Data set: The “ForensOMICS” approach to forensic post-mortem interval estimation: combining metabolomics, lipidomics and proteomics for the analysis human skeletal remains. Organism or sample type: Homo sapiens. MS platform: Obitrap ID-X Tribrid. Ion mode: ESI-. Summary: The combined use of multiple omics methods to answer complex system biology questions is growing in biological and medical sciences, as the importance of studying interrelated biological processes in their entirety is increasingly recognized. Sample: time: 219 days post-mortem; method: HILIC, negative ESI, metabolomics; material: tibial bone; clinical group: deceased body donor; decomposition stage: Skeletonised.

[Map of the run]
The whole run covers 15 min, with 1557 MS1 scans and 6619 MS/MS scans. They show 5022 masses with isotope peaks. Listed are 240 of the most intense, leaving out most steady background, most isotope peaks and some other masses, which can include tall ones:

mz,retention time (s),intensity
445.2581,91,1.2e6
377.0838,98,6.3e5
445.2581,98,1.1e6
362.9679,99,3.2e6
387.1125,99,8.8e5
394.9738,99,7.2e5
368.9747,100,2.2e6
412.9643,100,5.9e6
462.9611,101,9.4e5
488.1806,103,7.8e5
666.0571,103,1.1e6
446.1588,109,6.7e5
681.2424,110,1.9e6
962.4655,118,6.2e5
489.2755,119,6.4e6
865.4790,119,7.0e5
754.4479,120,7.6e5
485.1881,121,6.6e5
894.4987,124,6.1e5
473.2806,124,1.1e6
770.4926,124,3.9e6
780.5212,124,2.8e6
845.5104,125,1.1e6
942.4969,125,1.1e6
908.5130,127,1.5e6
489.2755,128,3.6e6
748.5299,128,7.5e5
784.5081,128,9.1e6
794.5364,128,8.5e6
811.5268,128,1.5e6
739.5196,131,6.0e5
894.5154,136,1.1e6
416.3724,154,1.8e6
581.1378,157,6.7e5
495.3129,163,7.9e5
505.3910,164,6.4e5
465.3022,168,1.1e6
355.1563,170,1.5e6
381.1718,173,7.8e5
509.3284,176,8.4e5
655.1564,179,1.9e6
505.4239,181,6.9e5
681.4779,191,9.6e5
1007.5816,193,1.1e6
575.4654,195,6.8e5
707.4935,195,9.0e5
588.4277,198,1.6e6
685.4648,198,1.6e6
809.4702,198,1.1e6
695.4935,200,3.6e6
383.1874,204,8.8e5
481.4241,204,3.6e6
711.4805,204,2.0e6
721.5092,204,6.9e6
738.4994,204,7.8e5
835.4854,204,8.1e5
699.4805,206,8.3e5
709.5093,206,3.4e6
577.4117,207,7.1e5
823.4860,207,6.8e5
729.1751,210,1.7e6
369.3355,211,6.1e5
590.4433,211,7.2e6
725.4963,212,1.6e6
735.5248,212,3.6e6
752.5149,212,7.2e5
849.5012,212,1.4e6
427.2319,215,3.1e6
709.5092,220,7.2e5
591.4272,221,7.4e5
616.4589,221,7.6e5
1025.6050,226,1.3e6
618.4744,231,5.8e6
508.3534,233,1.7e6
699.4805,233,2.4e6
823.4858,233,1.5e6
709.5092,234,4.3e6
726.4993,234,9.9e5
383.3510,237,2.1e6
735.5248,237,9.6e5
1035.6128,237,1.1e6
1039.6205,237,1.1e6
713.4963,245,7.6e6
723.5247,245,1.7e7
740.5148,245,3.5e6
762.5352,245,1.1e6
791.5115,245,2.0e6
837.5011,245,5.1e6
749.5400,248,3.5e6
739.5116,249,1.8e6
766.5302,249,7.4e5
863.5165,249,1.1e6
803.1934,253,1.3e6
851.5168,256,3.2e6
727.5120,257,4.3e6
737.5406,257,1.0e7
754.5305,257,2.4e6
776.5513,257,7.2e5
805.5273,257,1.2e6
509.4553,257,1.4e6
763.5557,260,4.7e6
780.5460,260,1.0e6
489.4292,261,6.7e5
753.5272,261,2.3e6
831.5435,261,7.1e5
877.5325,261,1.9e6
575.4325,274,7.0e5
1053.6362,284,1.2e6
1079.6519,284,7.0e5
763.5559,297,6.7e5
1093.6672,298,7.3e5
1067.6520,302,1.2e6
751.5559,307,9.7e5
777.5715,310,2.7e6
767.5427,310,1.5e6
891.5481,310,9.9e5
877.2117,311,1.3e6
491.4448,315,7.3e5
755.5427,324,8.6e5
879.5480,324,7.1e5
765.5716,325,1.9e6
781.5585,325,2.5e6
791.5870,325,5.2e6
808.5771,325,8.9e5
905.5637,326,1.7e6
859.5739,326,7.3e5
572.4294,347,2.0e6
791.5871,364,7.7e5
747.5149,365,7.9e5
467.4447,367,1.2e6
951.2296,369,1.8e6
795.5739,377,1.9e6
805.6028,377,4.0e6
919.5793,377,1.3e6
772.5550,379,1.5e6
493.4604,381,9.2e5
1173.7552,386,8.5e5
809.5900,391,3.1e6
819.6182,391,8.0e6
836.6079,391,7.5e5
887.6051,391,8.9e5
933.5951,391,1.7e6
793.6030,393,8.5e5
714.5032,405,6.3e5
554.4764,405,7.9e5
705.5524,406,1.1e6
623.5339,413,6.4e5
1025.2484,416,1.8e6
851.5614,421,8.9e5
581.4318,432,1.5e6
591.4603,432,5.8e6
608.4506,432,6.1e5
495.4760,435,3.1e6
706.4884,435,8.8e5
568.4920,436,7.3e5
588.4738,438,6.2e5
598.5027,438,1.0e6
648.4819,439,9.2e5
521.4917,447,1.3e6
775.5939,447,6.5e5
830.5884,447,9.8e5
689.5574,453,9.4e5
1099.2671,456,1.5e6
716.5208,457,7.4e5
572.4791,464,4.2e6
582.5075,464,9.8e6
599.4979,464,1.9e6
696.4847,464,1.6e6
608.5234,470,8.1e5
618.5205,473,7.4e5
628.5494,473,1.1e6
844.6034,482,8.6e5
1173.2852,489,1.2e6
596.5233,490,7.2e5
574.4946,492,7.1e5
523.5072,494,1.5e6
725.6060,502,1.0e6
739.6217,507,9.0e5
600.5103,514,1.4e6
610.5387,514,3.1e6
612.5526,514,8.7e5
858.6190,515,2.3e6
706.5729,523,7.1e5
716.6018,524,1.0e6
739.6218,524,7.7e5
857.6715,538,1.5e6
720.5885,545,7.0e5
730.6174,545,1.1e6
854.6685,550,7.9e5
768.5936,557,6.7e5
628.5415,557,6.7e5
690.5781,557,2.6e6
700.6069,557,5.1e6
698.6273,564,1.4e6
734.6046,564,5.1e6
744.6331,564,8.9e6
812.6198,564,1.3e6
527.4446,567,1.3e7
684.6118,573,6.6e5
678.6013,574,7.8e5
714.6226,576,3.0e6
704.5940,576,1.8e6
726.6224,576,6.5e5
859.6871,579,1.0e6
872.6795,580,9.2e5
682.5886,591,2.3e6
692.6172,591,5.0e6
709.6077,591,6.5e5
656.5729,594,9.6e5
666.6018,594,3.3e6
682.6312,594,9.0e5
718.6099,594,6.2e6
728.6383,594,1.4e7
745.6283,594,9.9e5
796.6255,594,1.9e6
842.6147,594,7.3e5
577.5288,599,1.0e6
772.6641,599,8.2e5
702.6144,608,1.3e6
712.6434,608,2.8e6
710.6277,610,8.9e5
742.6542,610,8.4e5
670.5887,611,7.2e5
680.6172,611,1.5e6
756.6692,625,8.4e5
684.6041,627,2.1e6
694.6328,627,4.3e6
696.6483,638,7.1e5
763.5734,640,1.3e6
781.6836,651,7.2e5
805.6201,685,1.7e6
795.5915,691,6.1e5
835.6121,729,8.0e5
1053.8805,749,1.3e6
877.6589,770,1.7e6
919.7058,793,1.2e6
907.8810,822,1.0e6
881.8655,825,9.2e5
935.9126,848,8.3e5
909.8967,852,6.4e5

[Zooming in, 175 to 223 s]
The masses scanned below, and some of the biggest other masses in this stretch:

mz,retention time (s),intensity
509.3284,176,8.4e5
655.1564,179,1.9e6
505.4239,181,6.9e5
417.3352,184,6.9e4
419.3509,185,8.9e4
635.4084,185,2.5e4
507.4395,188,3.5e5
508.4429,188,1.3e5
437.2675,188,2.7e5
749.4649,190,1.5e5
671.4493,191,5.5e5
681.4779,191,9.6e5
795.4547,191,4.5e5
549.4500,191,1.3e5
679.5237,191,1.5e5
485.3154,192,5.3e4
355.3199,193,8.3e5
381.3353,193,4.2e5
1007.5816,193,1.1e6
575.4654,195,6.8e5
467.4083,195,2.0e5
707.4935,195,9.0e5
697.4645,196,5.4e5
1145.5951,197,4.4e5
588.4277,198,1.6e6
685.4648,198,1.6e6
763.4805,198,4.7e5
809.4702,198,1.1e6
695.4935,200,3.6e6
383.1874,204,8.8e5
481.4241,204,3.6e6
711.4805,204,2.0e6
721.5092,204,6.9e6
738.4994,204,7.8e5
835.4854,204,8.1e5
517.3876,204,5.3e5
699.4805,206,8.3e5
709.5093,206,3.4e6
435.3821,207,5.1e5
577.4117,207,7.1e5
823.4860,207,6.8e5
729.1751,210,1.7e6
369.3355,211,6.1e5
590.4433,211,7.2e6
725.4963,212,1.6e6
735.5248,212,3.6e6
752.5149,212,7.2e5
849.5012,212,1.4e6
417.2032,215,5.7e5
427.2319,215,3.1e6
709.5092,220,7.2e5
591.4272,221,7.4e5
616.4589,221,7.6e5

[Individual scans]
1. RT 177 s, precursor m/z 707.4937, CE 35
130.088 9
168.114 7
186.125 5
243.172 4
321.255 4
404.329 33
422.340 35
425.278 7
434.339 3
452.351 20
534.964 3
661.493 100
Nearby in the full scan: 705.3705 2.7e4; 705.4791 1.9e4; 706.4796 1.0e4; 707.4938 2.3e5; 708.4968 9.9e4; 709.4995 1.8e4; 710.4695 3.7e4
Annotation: Candidate ion formulas, none certain: C38H67N4O8- 0.11; C36H72N2O9P- 0.10. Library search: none.

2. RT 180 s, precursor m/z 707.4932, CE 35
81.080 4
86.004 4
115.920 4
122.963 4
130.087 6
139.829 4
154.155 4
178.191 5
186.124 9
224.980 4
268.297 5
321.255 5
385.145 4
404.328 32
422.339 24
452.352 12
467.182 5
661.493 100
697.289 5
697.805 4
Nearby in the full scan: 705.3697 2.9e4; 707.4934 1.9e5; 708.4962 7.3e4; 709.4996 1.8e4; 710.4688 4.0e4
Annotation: Candidate ion formulas, none certain: C36H72N2O9P- 0.10. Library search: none.

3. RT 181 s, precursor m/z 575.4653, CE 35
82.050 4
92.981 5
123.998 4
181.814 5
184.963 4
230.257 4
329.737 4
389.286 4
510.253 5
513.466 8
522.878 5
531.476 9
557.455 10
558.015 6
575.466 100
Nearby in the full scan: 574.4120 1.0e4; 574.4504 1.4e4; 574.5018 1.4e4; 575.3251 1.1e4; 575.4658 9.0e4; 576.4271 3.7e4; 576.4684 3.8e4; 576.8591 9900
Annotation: Ion formula probably C36H63O5-. This scan alone may not settle the call.

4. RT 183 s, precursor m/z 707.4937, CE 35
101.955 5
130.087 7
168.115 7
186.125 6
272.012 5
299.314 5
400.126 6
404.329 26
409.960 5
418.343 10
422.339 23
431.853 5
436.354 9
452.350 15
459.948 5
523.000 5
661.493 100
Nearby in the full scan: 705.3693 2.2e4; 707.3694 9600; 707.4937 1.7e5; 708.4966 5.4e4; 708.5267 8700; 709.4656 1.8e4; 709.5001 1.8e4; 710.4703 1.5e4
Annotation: Formula: undetermined. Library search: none.

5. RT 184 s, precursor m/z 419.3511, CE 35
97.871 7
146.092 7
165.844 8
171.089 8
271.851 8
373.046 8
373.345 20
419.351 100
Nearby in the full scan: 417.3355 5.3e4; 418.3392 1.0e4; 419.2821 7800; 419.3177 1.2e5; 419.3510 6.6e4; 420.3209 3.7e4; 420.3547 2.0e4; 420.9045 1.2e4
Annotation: Ion formula probably C27H47O3-. The spectrum may be mixed.

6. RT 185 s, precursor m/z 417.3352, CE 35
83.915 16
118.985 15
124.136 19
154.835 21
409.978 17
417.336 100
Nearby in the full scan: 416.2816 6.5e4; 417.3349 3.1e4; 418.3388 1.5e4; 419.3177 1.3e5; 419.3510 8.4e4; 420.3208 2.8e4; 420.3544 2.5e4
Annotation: Ion formula probably C27H45O3-. Another ion of the same compound would help confirm this.

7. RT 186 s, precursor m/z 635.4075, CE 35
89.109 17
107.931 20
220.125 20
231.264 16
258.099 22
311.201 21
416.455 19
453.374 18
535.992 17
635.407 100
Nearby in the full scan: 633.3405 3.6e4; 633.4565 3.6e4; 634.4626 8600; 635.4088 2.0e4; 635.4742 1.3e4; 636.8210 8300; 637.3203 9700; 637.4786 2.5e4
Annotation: The ion is C43H55O4-. This scan alone may not settle the call.

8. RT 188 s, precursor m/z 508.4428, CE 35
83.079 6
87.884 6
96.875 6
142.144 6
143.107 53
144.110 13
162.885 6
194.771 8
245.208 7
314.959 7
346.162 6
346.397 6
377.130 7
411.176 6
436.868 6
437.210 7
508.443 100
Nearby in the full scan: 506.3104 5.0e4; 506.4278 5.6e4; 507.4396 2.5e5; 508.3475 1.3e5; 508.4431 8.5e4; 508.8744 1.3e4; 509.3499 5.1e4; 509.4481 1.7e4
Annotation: The ion is C32H59O4-. The selected precursor is its M+1 isotope peak. The spectrum may be mixed.

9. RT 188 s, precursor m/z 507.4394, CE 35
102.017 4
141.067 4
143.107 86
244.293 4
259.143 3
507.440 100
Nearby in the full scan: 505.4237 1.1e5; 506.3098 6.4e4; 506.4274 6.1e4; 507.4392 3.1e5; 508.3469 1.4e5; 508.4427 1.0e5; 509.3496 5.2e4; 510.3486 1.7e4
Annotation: Likely formula C32H60O4 ([M-H]-, ion C32H59O4-). Likely class: Fatty Acyls. This scan alone may not settle the call.
Possible structures for C32H60O4 [M-H]- (probability):
9-octanoyloxytetracos-13-enoic acid, CCCCCCCCCCC=CCCCC(CCCCCCCC(=O)O)OC(=O)CCCCCCC: 40%
other: 60%
Peaks:
143.107 = C8H15O2-
507.440 = C32H59O4- precursor

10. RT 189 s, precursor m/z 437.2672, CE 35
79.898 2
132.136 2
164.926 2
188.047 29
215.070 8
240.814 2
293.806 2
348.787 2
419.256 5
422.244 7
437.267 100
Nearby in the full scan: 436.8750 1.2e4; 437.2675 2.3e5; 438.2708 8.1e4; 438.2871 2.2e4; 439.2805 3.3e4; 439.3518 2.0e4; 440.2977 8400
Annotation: Precursor loses H2O to 419.256. Candidate ion formulas, none certain: C28H37O4- 0.83. Top candidate: [M-H]- of C28H38O4. If C28H37O4-: fragment formulas: 419.256 C28H35O3-, 215.070 C13H11O3-. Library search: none.

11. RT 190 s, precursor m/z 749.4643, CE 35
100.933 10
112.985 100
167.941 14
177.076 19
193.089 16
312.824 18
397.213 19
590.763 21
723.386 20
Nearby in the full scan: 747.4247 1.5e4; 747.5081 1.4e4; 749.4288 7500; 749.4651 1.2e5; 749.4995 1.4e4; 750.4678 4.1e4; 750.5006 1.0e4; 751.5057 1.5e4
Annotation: Ion formula probably C37H66N4NaO10-. Another ion of the same compound would help confirm this.
Peaks:
112.985 = C2H2NaO4-

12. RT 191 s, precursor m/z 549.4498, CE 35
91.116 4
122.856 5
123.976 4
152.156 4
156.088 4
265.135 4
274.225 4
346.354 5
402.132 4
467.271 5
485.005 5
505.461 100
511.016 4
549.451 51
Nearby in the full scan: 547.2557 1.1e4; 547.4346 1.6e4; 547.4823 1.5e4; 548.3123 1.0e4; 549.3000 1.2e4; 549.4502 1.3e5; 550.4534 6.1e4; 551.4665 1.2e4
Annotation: Likely formula C34H62O5 ([M-H]-, ion C34H61O5-). This scan alone may not settle the call.
Peaks:
505.461 = C33H61O3- loss of CO2
549.451 = C34H61O5- precursor

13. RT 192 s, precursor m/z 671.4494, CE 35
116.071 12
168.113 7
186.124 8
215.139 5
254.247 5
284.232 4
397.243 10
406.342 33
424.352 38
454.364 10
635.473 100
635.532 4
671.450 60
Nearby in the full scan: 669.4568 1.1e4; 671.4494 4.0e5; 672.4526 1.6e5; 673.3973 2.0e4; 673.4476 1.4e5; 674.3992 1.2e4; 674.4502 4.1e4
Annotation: Ion formula probably C38H62F3O6-. Another ion of the same compound would help confirm this.

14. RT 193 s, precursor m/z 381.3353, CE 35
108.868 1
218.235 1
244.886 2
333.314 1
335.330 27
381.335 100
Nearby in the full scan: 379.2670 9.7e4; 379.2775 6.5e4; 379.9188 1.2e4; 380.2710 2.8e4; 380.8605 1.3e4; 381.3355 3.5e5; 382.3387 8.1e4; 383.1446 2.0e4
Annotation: Ion formula probably C24H45O3-. Likely class: Fatty Acyls.
Peaks:
333.314 = C23H41O- loss of CH4O2
335.330 = C23H43O- loss of CH2O2
381.335 = C24H45O3- precursor

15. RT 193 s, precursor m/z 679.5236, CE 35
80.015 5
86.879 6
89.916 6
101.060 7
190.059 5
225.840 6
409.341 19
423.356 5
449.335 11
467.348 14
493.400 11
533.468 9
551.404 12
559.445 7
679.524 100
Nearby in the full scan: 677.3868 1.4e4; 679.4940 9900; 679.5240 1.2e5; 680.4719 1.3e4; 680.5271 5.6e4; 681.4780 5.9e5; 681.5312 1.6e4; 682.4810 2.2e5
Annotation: Ion formula probably C39H71N2O7-.
Peaks:
80.015 = C4H2NO-
101.060 = C5H9O2-
409.341 = C24H45N2O3-
423.356 = C25H47N2O3-
449.335 = C26H45N2O4-
467.348 = C26H47N2O5-
493.400 = C29H53N2O4- loss of C10H18O3
533.468 = C33H61N2O3- loss of C6H10O4
559.445 = C34H59N2O4- loss of C5H12O3
679.524 = C39H71N2O7- precursor

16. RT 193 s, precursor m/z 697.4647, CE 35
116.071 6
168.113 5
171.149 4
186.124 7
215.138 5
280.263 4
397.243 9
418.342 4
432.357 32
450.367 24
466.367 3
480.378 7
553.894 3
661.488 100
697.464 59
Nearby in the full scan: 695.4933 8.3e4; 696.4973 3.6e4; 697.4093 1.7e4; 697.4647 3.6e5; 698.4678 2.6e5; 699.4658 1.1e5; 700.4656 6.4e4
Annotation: Ion formula probably C37H66ClN4O6-.
Peaks:
116.071 = C5H10NO2-
168.113 = C8H14N3O-
171.149 = C9H19N2O-
186.124 = C8H16N3O2-
215.138 = C10H19N2O3-
280.263 = C18H34NO-
661.488 = C37H65N4O6- loss of HCl
697.464 = C37H66ClN4O6- precursor

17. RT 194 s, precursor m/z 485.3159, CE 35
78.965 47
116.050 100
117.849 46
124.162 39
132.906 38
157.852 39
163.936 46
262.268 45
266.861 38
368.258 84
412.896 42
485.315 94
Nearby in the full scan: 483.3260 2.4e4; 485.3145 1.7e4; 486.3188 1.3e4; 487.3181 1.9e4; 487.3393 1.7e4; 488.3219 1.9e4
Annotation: The ion is C32H41N2O2-. This scan alone may not settle the call. Some main peaks are unassigned, so the spectrum may be mixed.

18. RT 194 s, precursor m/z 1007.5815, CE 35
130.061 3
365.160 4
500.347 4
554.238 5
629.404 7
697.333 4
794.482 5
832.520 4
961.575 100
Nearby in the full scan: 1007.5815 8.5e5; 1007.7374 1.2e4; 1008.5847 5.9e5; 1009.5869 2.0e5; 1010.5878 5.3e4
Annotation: Ion formula probably C57H79N6O10-.
Peaks:
961.575 = C56H77N6O8- loss of CH2O2

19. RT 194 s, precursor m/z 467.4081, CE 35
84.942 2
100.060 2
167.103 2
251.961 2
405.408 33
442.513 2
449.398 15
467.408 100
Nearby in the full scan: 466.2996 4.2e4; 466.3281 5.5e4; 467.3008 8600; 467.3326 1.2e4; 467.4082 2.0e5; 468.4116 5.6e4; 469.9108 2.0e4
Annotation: Ion formula probably C29H55O4-.
Possible structures for C29H56O4 [M-H]- (probability):
2,2,3,3-tetramethylpentacosanedioic acid, CC(C)(CCCCCCCCCCCCCCCCCCCCCC(=O)O)C(C)(C)C(=O)O: 8%
nonacosanedioic acid, O=C(O)CCCCCCCCCCCCCCCCCCCCCCCCCCCC(=O)O: 4%
other: 88%
Peaks:
405.408 = C28H53O- loss of CH2O3
449.398 = C29H53O3- loss of H2O
467.408 = C29H55O4- precursor

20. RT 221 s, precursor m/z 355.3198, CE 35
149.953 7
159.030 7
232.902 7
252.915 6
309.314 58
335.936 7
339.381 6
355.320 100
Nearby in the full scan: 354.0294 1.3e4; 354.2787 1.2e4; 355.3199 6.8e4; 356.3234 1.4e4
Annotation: Ion formula probably C22H43O3-.
Peaks:
309.314 = C21H41O- loss of CH2O2
355.320 = C22H43O3- precursor

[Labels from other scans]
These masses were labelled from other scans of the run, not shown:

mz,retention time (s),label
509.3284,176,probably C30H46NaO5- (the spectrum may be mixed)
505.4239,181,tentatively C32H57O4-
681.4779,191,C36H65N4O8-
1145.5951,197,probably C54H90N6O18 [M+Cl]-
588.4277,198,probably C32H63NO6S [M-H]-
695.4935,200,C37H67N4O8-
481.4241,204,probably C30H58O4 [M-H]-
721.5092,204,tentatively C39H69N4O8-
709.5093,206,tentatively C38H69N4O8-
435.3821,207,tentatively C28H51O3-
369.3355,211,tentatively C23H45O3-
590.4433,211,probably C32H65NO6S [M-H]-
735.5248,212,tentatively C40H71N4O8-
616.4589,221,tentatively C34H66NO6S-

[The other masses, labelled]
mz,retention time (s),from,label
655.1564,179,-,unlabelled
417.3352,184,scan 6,tentatively C27H45O3-
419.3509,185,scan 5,tentatively C27H47O3- (the spectrum may be mixed)
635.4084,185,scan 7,probably C43H55O4-
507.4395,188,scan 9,probably C32H60O4 [M-H]-
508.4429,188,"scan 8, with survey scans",probably an isotope peak of 507.4395
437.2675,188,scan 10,unlabelled
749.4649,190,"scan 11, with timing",probably [M+HCOO+HCOONa]- of the molecule that gives 681.4779 (C35H64N4O6)
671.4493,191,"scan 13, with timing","tentatively C38H62F3O6-, though it may just be [M+Cl]- of the molecule that gives 681.4779 (C35H64N4O6)"
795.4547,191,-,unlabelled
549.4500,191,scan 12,probably C34H62O5 [M-H]-
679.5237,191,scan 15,tentatively C39H71N2O7-
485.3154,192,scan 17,probably C32H41N2O2- (the spectrum may be mixed)
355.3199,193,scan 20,tentatively C22H43O3-
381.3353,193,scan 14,tentatively C24H45O3-
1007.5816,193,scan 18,tentatively C57H79N6O10-
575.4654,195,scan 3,tentatively C36H63O5-
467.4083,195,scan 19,tentatively C29H55O4-
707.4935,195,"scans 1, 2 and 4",unlabelled
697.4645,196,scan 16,tentatively C37H66ClN4O6-
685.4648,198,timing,probably [M+Cl]- of the molecule that gives 695.4935 (C36H66N4O6)
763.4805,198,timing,probably [M+HCOO+HCOONa]- of the molecule that gives 695.4935 (C36H66N4O6)
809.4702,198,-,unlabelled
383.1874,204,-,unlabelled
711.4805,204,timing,probably [M+Cl]- of the molecule that gives 721.5092 (tentatively C38H68N4O6)
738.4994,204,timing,probably [M+NO3]- of the molecule that gives 721.5092 (tentatively C38H68N4O6)
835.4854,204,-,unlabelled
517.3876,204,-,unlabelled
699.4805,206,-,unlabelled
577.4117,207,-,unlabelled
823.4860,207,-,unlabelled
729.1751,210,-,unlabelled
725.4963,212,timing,probably [M+Cl]- of the molecule that gives 735.5248 (tentatively C39H70N4O6)
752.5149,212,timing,probably [M+NO3]- of the molecule that gives 735.5248 (tentatively C39H70N4O6)
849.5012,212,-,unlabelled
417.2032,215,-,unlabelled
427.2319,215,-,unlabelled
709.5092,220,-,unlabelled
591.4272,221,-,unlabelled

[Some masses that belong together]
- At 191 s, 2 masses probably come from one molecule, C35H64N4O6: 681.4779 [M+HCOO]- and 749.4649 [M+HCOO+HCOONa]-.
- At 200 s, 3 masses probably come from one molecule, C36H66N4O6: 695.4935 [M+HCOO]-, 685.4648 [M+Cl]- and 763.4805 [M+HCOO+HCOONa]-.
- At 204 s, 3 masses probably come from one molecule, C38H68N4O6: 721.5092 [M+HCOO]-, 711.4805 [M+Cl]- and 738.4994 [M+NO3]-.
- At 212 s, 3 masses probably come from one molecule, C39H70N4O6: 735.5248 [M+HCOO]-, 725.4963 [M+Cl]- and 752.5149 [M+NO3]-.